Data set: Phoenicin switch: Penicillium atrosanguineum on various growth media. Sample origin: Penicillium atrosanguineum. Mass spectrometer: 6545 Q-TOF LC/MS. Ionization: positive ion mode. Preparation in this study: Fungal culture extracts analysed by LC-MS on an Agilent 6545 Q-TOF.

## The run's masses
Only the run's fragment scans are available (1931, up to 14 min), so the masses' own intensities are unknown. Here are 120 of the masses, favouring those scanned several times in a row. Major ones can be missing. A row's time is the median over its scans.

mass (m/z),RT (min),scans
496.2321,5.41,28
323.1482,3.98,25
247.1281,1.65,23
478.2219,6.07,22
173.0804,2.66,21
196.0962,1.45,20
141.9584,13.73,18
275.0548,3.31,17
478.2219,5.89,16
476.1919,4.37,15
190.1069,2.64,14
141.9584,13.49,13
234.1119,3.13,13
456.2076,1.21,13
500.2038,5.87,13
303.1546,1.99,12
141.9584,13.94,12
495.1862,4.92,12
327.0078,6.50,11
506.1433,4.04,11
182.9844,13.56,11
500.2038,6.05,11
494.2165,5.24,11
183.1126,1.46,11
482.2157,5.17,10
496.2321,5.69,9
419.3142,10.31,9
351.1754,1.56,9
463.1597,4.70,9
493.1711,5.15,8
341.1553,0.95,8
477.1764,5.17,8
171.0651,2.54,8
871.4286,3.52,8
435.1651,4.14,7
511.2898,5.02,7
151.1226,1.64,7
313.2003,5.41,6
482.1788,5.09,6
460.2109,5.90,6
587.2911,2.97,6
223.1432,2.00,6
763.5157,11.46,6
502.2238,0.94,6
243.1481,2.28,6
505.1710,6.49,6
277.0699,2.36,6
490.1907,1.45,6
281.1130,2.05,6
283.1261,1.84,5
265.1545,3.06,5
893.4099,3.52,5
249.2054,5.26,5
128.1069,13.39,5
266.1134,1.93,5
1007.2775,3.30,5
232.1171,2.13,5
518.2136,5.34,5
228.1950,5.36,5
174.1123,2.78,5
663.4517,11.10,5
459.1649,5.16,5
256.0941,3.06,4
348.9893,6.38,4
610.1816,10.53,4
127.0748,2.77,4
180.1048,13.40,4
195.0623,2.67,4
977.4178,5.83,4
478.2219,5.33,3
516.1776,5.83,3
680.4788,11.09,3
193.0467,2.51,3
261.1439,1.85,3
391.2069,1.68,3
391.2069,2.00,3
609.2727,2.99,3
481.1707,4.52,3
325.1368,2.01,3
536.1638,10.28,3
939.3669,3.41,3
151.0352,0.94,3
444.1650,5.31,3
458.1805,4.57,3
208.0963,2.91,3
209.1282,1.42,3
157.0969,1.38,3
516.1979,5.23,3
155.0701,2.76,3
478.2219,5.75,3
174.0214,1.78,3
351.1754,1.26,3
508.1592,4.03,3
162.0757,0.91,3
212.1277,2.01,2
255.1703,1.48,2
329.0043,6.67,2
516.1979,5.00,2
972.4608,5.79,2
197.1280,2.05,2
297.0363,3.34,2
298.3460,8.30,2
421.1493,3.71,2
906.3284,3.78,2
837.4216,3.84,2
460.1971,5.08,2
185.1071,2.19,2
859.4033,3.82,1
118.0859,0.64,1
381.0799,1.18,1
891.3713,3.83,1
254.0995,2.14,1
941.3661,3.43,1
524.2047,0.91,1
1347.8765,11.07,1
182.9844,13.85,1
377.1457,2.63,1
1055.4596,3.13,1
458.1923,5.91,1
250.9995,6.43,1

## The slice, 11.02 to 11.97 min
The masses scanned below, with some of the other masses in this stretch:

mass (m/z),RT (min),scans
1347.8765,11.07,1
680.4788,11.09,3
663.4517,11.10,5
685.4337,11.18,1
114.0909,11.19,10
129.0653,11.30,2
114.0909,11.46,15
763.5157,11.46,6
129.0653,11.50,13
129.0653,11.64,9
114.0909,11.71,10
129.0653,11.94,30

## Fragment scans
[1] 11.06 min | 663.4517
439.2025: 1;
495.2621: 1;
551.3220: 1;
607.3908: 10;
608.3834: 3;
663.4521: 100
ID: Tentatively Tris(2,4-di-tert-butylphenyl)phosphate, CC(C)(C)c1ccc(OP(=O)(Oc2ccc(C(C)(C)C)cc2C(C)(C)C)Oc2ccc(C(C)(C)C)cc2C(C)(C)C)c(C(C)(C)C)c1 or a related isomer (C42H63O4P, [M+H]+). Confidence 0.66.
Structure candidates for C42H63O4P [M+H]+, most likely first:
  Tris(2,4-di-tert-butylphenyl)phosphate, CC(C)(C)c1ccc(OP(=O)(Oc2ccc(C(C)(C)C)cc2C(C)(C)C)Oc2ccc(C(C)(C)C)cc2C(C)(C)C)c(C(C)(C)C)c1: 0.37
  tris(3,5-ditert-butylphenyl) phosphate, CC(C)(C)c1cc(OP(=O)(Oc2cc(C(C)(C)C)cc(C(C)(C)C)c2)Oc2cc(C(C)(C)C)cc(C(C)(C)C)c2)cc(C(C)(C)C)c1: 0.09
  tris(3,4-ditert-butylphenyl) phosphate, CC(C)(C)c1ccc(OP(=O)(Oc2ccc(C(C)(C)C)c(C(C)(C)C)c2)Oc2ccc(C(C)(C)C)c(C(C)(C)C)c2)cc1C(C)(C)C: 0.05
  tris(2,5-ditert-butylphenyl) phosphate, CC(C)(C)c1ccc(C(C)(C)C)c(OP(=O)(Oc2cc(C(C)(C)C)ccc2C(C)(C)C)Oc2cc(C(C)(C)C)ccc2C(C)(C)C)c1: 0.05
  tris(2,3-ditert-butylphenyl) phosphate, CC(C)(C)c1cccc(OP(=O)(Oc2cccc(C(C)(C)C)c2C(C)(C)C)Oc2cccc(C(C)(C)C)c2C(C)(C)C)c1C(C)(C)C: 0.05
  not listed: 0.39
Peak formulas, by exact mass:
  439.2025 C26H32O4P+
  495.2621 C30H40O4P+
  607.3908 C38H56O4P+
  663.4521 precursor

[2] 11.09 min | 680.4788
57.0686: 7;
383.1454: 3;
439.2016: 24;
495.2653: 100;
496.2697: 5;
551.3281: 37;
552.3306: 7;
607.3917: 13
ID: Elutes with scan 1, and together they fit one molecule, C42H63O4P, as [M+H]+ there and [M+NH4]+ here. Tentatively Tris(2,4-di-tert-butylphenyl)phosphate, CC(C)(C)c1ccc(OP(=O)(Oc2ccc(C(C)(C)C)cc2C(C)(C)C)Oc2ccc(C(C)(C)C)cc2C(C)(C)C)c(C(C)(C)C)c1 or a related isomer (C42H63O4P, [M+NH4]+). Confidence 0.61.
Structure candidates for C42H63O4P [M+NH4]+, most likely first:
  Tris(2,4-di-tert-butylphenyl)phosphate, CC(C)(C)c1ccc(OP(=O)(Oc2ccc(C(C)(C)C)cc2C(C)(C)C)Oc2ccc(C(C)(C)C)cc2C(C)(C)C)c(C(C)(C)C)c1: 0.46
  tris(3,5-ditert-butylphenyl) phosphate, CC(C)(C)c1cc(OP(=O)(Oc2cc(C(C)(C)C)cc(C(C)(C)C)c2)Oc2cc(C(C)(C)C)cc(C(C)(C)C)c2)cc(C(C)(C)C)c1: 0.03
  not listed: 0.51
Peak formulas, by exact mass:
  57.0686 C4H9+
  439.2016 C26H32O4P+
  495.2653 C30H40O4P+
  551.3281 C34H48O4P+
  607.3917 C38H56O4P+

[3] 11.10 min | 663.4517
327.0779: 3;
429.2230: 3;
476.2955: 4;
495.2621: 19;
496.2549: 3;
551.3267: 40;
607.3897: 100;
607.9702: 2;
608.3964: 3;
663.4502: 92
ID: [M+H]+ of C42H63O4P, probably Tris(2,4-di-tert-butylphenyl)phosphate, CC(C)(C)c1ccc(OP(=O)(Oc2ccc(C(C)(C)C)cc2C(C)(C)C)Oc2ccc(C(C)(C)C)cc2C(C)(C)C)c(C(C)(C)C)c1. Confidence 0.77.
Structure candidates for C42H63O4P [M+H]+, most likely first:
  Tris(2,4-di-tert-butylphenyl)phosphate, CC(C)(C)c1ccc(OP(=O)(Oc2ccc(C(C)(C)C)cc2C(C)(C)C)Oc2ccc(C(C)(C)C)cc2C(C)(C)C)c(C(C)(C)C)c1: 0.77
  not listed: 0.23
Peak formulas, by exact mass:
  495.2621 C30H40O4P+
  551.3267 C34H48O4P+
  607.3897 C38H56O4P+
  663.4502 precursor

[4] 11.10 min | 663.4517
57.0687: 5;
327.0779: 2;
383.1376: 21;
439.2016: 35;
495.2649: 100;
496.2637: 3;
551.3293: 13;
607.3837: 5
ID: [M+H]+ of C42H63O4P, probably Tris(2,4-di-tert-butylphenyl)phosphate, CC(C)(C)c1ccc(OP(=O)(Oc2ccc(C(C)(C)C)cc2C(C)(C)C)Oc2ccc(C(C)(C)C)cc2C(C)(C)C)c(C(C)(C)C)c1. Confidence 0.77.
Structure candidates for C42H63O4P [M+H]+, most likely first:
  Tris(2,4-di-tert-butylphenyl)phosphate, CC(C)(C)c1ccc(OP(=O)(Oc2ccc(C(C)(C)C)cc2C(C)(C)C)Oc2ccc(C(C)(C)C)cc2C(C)(C)C)c(C(C)(C)C)c1: 0.77
  tris(3,5-ditert-butylphenyl) phosphate, CC(C)(C)c1cc(OP(=O)(Oc2cc(C(C)(C)C)cc(C(C)(C)C)c2)Oc2cc(C(C)(C)C)cc(C(C)(C)C)c2)cc(C(C)(C)C)c1: 0.04
  not listed: 0.19
Peak formulas, by exact mass:
  57.0687 C4H9+ (*C(C)(C)C)
  383.1376 C22H24O4P+
  439.2016 C26H32O4P+
  495.2649 C30H40O4P+
  551.3293 C34H48O4P+

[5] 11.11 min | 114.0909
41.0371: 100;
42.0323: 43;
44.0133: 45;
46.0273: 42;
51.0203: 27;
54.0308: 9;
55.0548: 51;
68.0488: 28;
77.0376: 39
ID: The ion is C6H12NO+. A better scan would help confirm this.

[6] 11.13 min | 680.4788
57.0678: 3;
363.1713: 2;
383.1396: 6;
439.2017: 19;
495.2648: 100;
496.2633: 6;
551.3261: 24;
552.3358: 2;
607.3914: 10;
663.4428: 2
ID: Appears at about the same time as scan 3, and the two masses fit one molecule, C42H63O4P, as [M+H]+ there and [M+NH4]+ here. [M+NH4]+ of C42H63O4P, probably Tris(2,4-di-tert-butylphenyl)phosphate, CC(C)(C)c1ccc(OP(=O)(Oc2ccc(C(C)(C)C)cc2C(C)(C)C)Oc2ccc(C(C)(C)C)cc2C(C)(C)C)c(C(C)(C)C)c1. Confidence 0.84.
Structure candidates for C42H63O4P [M+NH4]+, most likely first:
  Tris(2,4-di-tert-butylphenyl)phosphate, CC(C)(C)c1ccc(OP(=O)(Oc2ccc(C(C)(C)C)cc2C(C)(C)C)Oc2ccc(C(C)(C)C)cc2C(C)(C)C)c(C(C)(C)C)c1: 0.84
  not listed: 0.16
Peak formulas, by exact mass:
  383.1396 C22H24O4P+
  439.2017 C26H32O4P+
  495.2648 C30H40O4P+
  551.3261 C34H48O4P+
  607.3914 C38H56O4P+

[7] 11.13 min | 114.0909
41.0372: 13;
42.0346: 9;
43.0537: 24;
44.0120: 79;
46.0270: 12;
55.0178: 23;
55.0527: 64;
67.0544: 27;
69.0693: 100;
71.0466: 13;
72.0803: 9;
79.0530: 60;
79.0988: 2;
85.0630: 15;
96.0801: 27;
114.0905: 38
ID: [M+H]+ of C6H11NO, probably Caprolactam, OC1=NCCCCC1. Confidence 0.77.
Structure candidates for C6H11NO [M+H]+, most likely first:
  Caprolactam, OC1=NCCCCC1: 0.77
  Cyclohexanone oxime, ON=C1CCCCC1: 0.09
  not listed: 0.14
Peak formulas, by exact mass:
  42.0346 C2H4N+
  43.0537 C3H7+
  44.0120 CH2NO+
  55.0178 C3H3O+
  67.0544 C5H7+
  69.0693 C5H9+
  72.0803 C4H10N+
  79.0530 C6H7+
  96.0801 C6H10N+
  114.0905 precursor

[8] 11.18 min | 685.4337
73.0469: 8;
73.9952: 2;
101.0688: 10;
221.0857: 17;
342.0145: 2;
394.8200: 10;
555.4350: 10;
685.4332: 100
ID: Appears at about the same time as scan 3, and the two masses fit one molecule, C42H63O4P, as [M+H]+ there and [M+Na]+ here. That would make the ion C42H63NaO4P+.

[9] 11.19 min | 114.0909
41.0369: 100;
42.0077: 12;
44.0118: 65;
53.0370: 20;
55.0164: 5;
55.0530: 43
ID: The ion is C6H12NO+. Much of the strong signal is not assigned to this ion.

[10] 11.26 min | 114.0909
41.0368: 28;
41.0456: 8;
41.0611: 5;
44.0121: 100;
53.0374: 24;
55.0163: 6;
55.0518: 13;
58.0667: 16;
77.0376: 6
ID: [M+H]+ of C6H11NO, probably Caprolactam, OC1=NCCCCC1. Confidence 0.83.
Structure candidates for C6H11NO [M+H]+, most likely first:
  Caprolactam, OC1=NCCCCC1: 0.83
  hex-5-enamide, C=CCCCC(N)=O: 0.05
  not listed: 0.12
Peak formulas, by exact mass:
  44.0121 CH2NO+
  53.0374 C4H5+

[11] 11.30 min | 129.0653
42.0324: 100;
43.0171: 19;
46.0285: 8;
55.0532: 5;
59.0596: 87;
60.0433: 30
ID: The ion is C5H9N2O2+. Confidence 1.00.
Peak formulas, by exact mass:
  43.0171 C2H3O+
  46.0285 CH4NO+
  55.0532 C4H7+
  59.0596 C2H7N2+
  60.0433 C2H6NO+

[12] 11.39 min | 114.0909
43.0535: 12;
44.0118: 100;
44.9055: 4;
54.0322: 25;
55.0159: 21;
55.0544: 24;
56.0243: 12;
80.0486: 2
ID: [M+H]+ of C6H11NO; best candidate, uncertain: Caprolactam, OC1=NCCCCC1. Confidence 0.62.
Structure candidates for C6H11NO [M+H]+, most likely first:
  Caprolactam, OC1=NCCCCC1: 0.62
  6-methylpiperidin-2-one, CC1CCCC(=O)N1: 0.03
  not listed: 0.35
Peak formulas, by exact mass:
  43.0535 C3H7+
  44.0118 CH2NO+
  55.0544 C4H7+

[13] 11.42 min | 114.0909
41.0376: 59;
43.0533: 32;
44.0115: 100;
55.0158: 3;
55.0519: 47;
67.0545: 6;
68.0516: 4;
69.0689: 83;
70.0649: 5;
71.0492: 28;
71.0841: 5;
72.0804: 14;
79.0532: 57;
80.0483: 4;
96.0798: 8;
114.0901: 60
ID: Caprolactam, OC1=NCCCCC1; C6H11NO, [M+H]+. No standard was run. Confidence 0.93.
Structure candidates for C6H11NO [M+H]+, most likely first:
  Caprolactam, OC1=NCCCCC1: 0.93
  Cyclohexanone oxime, ON=C1CCCCC1: 0.03
  not listed: 0.04
Peak formulas, by exact mass:
  41.0376 C3H5+
  43.0533 C3H7+
  67.0545 C5H7+
  69.0689 C5H9+
  70.0649 C4H8N+
  71.0492 C4H7O+
  72.0804 C4H10N+
  79.0532 C6H7+
  80.0483 C5H6N+
  96.0798 C6H10N+
  114.0901 precursor

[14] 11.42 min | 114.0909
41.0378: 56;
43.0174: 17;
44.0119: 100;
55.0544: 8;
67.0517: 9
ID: Tentatively Caprolactam, OC1=NCCCCC1 or a related isomer (C6H11NO, [M+H]+). Confidence 0.60.
Structure candidates for C6H11NO [M+H]+, most likely first:
  Caprolactam, OC1=NCCCCC1: 0.28
  hex-2-enamide, CCCC=CC(N)=O: 0.03
  not listed: 0.69
Peak formulas, by exact mass:
  41.0378 C3H5+
  43.0174 C2H3O+
  44.0119 CH2NO+
  55.0544 C4H7+

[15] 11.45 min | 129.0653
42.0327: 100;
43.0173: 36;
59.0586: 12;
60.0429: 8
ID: Tentative composition C5H9N2O2+. Confidence 0.51.
Structure candidates, most likely first:
  CC(=O)NCC(N)C(=O)O as [M+H-H2O]+: 0.09
  N-(2-oxoazetidin-3-yl)acetamide, CC(=O)NC1CNC1=O as [M+H]+: 0.04
  not listed: 0.87
Peak formulas, by exact mass:
  42.0327 C2H4N+
  43.0173 C2H3O+

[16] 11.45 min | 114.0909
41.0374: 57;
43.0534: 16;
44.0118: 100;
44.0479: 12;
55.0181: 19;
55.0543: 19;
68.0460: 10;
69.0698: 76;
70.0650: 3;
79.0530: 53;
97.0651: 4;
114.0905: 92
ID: The ion is C6H12NO+. Confidence 1.00.
Peak formulas, by exact mass:
  41.0374 C3H5+
  43.0534 C3H7+
  55.0181 C3H3O+
  55.0543 C4H7+
  69.0698 C5H9+
  79.0530 C6H7+
  97.0651 C6H9O+
  114.0905 precursor

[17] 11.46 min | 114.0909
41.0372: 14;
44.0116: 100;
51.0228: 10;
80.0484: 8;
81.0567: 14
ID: The ion is C6H12NO+.

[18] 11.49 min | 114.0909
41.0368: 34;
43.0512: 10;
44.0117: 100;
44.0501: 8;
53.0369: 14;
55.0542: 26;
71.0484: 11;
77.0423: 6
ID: The ion is C6H12NO+.

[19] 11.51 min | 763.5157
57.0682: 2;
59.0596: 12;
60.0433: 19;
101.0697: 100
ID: Low-mass fragments fit 101.0697 C4H9N2O+, 60.0433 C2H6NO+, 59.0596 C2H7N2+.

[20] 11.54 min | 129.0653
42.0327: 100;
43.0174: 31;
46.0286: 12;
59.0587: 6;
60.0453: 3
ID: Tentative composition C5H9N2O2+. Confidence 0.51.
Structure candidates, most likely first:
  CC(=O)NCC(N)C(=O)O as [M+H-H2O]+: 0.09
  N-(2-oxoazetidin-3-yl)acetamide, CC(=O)NC1CNC1=O as [M+H]+: 0.04
  not listed: 0.87
Peak formulas, by exact mass:
  42.0327 C2H4N+
  43.0174 C2H3O+
  46.0286 CH4NO+

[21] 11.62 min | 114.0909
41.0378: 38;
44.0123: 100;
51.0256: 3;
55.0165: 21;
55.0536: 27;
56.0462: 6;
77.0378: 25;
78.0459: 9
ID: [M+H]+ of C6H11NO, probably Caprolactam, OC1=NCCCCC1. Confidence 0.83.
Structure candidates for C6H11NO [M+H]+, most likely first:
  Caprolactam, OC1=NCCCCC1: 0.83
  hex-5-enamide, C=CCCCC(N)=O: 0.05
  not listed: 0.12
Peak formulas, by exact mass:
  41.0378 C3H5+
  44.0123 CH2NO+
  55.0536 C4H7+

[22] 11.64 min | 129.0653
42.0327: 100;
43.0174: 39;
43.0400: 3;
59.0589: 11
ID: Tentative composition C5H9N2O2+. Confidence 0.51.
Structure candidates, most likely first:
  CC(=O)NCC(N)C(=O)O as [M+H-H2O]+: 0.09
  N-(2-oxoazetidin-3-yl)acetamide, CC(=O)NC1CNC1=O as [M+H]+: 0.04
  not listed: 0.87
Peak formulas, by exact mass:
  42.0327 C2H4N+
  43.0174 C2H3O+

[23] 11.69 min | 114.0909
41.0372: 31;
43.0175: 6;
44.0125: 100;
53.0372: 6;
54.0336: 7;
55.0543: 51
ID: [M+H]+ of C6H11NO, probably Caprolactam, OC1=NCCCCC1. Confidence 0.83. Class: Lactams.
Structure candidates for C6H11NO [M+H]+, most likely first:
  Caprolactam, OC1=NCCCCC1: 0.83
  hex-5-enamide, C=CCCCC(N)=O: 0.05
  not listed: 0.12
Peak formulas, by exact mass:
  43.0175 C2H3O+
  44.0125 CH2NO+
  54.0336 C3H4N+
  55.0543 C4H7+

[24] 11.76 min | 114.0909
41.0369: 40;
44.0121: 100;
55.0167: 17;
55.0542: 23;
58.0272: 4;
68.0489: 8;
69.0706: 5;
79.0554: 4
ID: [M+H]+ of C6H11NO, probably Caprolactam, OC1=NCCCCC1. Confidence 0.82. Class: Lactams.
Structure candidates for C6H11NO [M+H]+, most likely first:
  Caprolactam, OC1=NCCCCC1: 0.82
  hex-5-enamide, C=CCCCC(N)=O: 0.05
  not listed: 0.13
Peak formulas, by exact mass:
  44.0121 CH2NO+
  55.0167 C3H3O+
  55.0542 C4H7+
  68.0489 C4H6N+
  69.0706 C5H9+

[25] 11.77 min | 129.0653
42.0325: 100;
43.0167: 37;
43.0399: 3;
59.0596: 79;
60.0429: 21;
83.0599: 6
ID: The ion is C5H9N2O2+.

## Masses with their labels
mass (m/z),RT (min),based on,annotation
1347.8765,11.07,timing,"probably [2M+Na]+ of the molecule that gives 663.4517 (likely Tris(2,4-di-tert-butylphenyl)phosphate), usually a lab contaminant"
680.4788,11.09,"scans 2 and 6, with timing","probably [M+NH4]+ of the molecule that gives 663.4517 (likely Tris(2,4-di-tert-butylphenyl)phosphate), usually a lab contaminant"
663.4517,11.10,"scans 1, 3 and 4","likely Tris(2,4-di-tert-butylphenyl)phosphate, C42H63O4P [M+H]+, usually a lab contaminant"
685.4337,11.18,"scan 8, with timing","probably [M+Na]+ of the molecule that gives 663.4517 (likely Tris(2,4-di-tert-butylphenyl)phosphate), usually a lab contaminant"
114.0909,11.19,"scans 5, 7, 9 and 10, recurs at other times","likely Caprolactam, C6H11NO [M+H]+, usually a lab contaminant (perhaps background, or a peak's tail)"
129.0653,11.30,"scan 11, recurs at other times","C5H9N2O2+ (perhaps background, or a peak's tail)"
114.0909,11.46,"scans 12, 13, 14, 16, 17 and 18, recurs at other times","Caprolactam, C6H11NO [M+H]+, usually a lab contaminant (perhaps background, or a peak's tail)"
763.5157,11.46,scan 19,not assigned
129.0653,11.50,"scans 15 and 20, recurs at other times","tentatively C5H9N2O2+ (perhaps background, or a peak's tail)"
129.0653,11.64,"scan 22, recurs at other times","tentatively C5H9N2O2+ (perhaps background, or a peak's tail)"
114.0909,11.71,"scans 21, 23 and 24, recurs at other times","likely Caprolactam, C6H11NO [M+H]+, usually a lab contaminant (perhaps background, or a peak's tail)"
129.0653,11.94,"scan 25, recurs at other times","probably C5H9N2O2+ (perhaps background, or a peak's tail)"

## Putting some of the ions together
- At 11.10 min, 4 masses probably come from one molecule, likely Tris(2,4-di-tert-butylphenyl)phosphate (C42H63O4P), usually a lab contaminant: 663.4517 [M+H]+, 685.4337 [M+Na]+, 680.4788 [M+NH4]+ and 1347.8765 [2M+Na]+.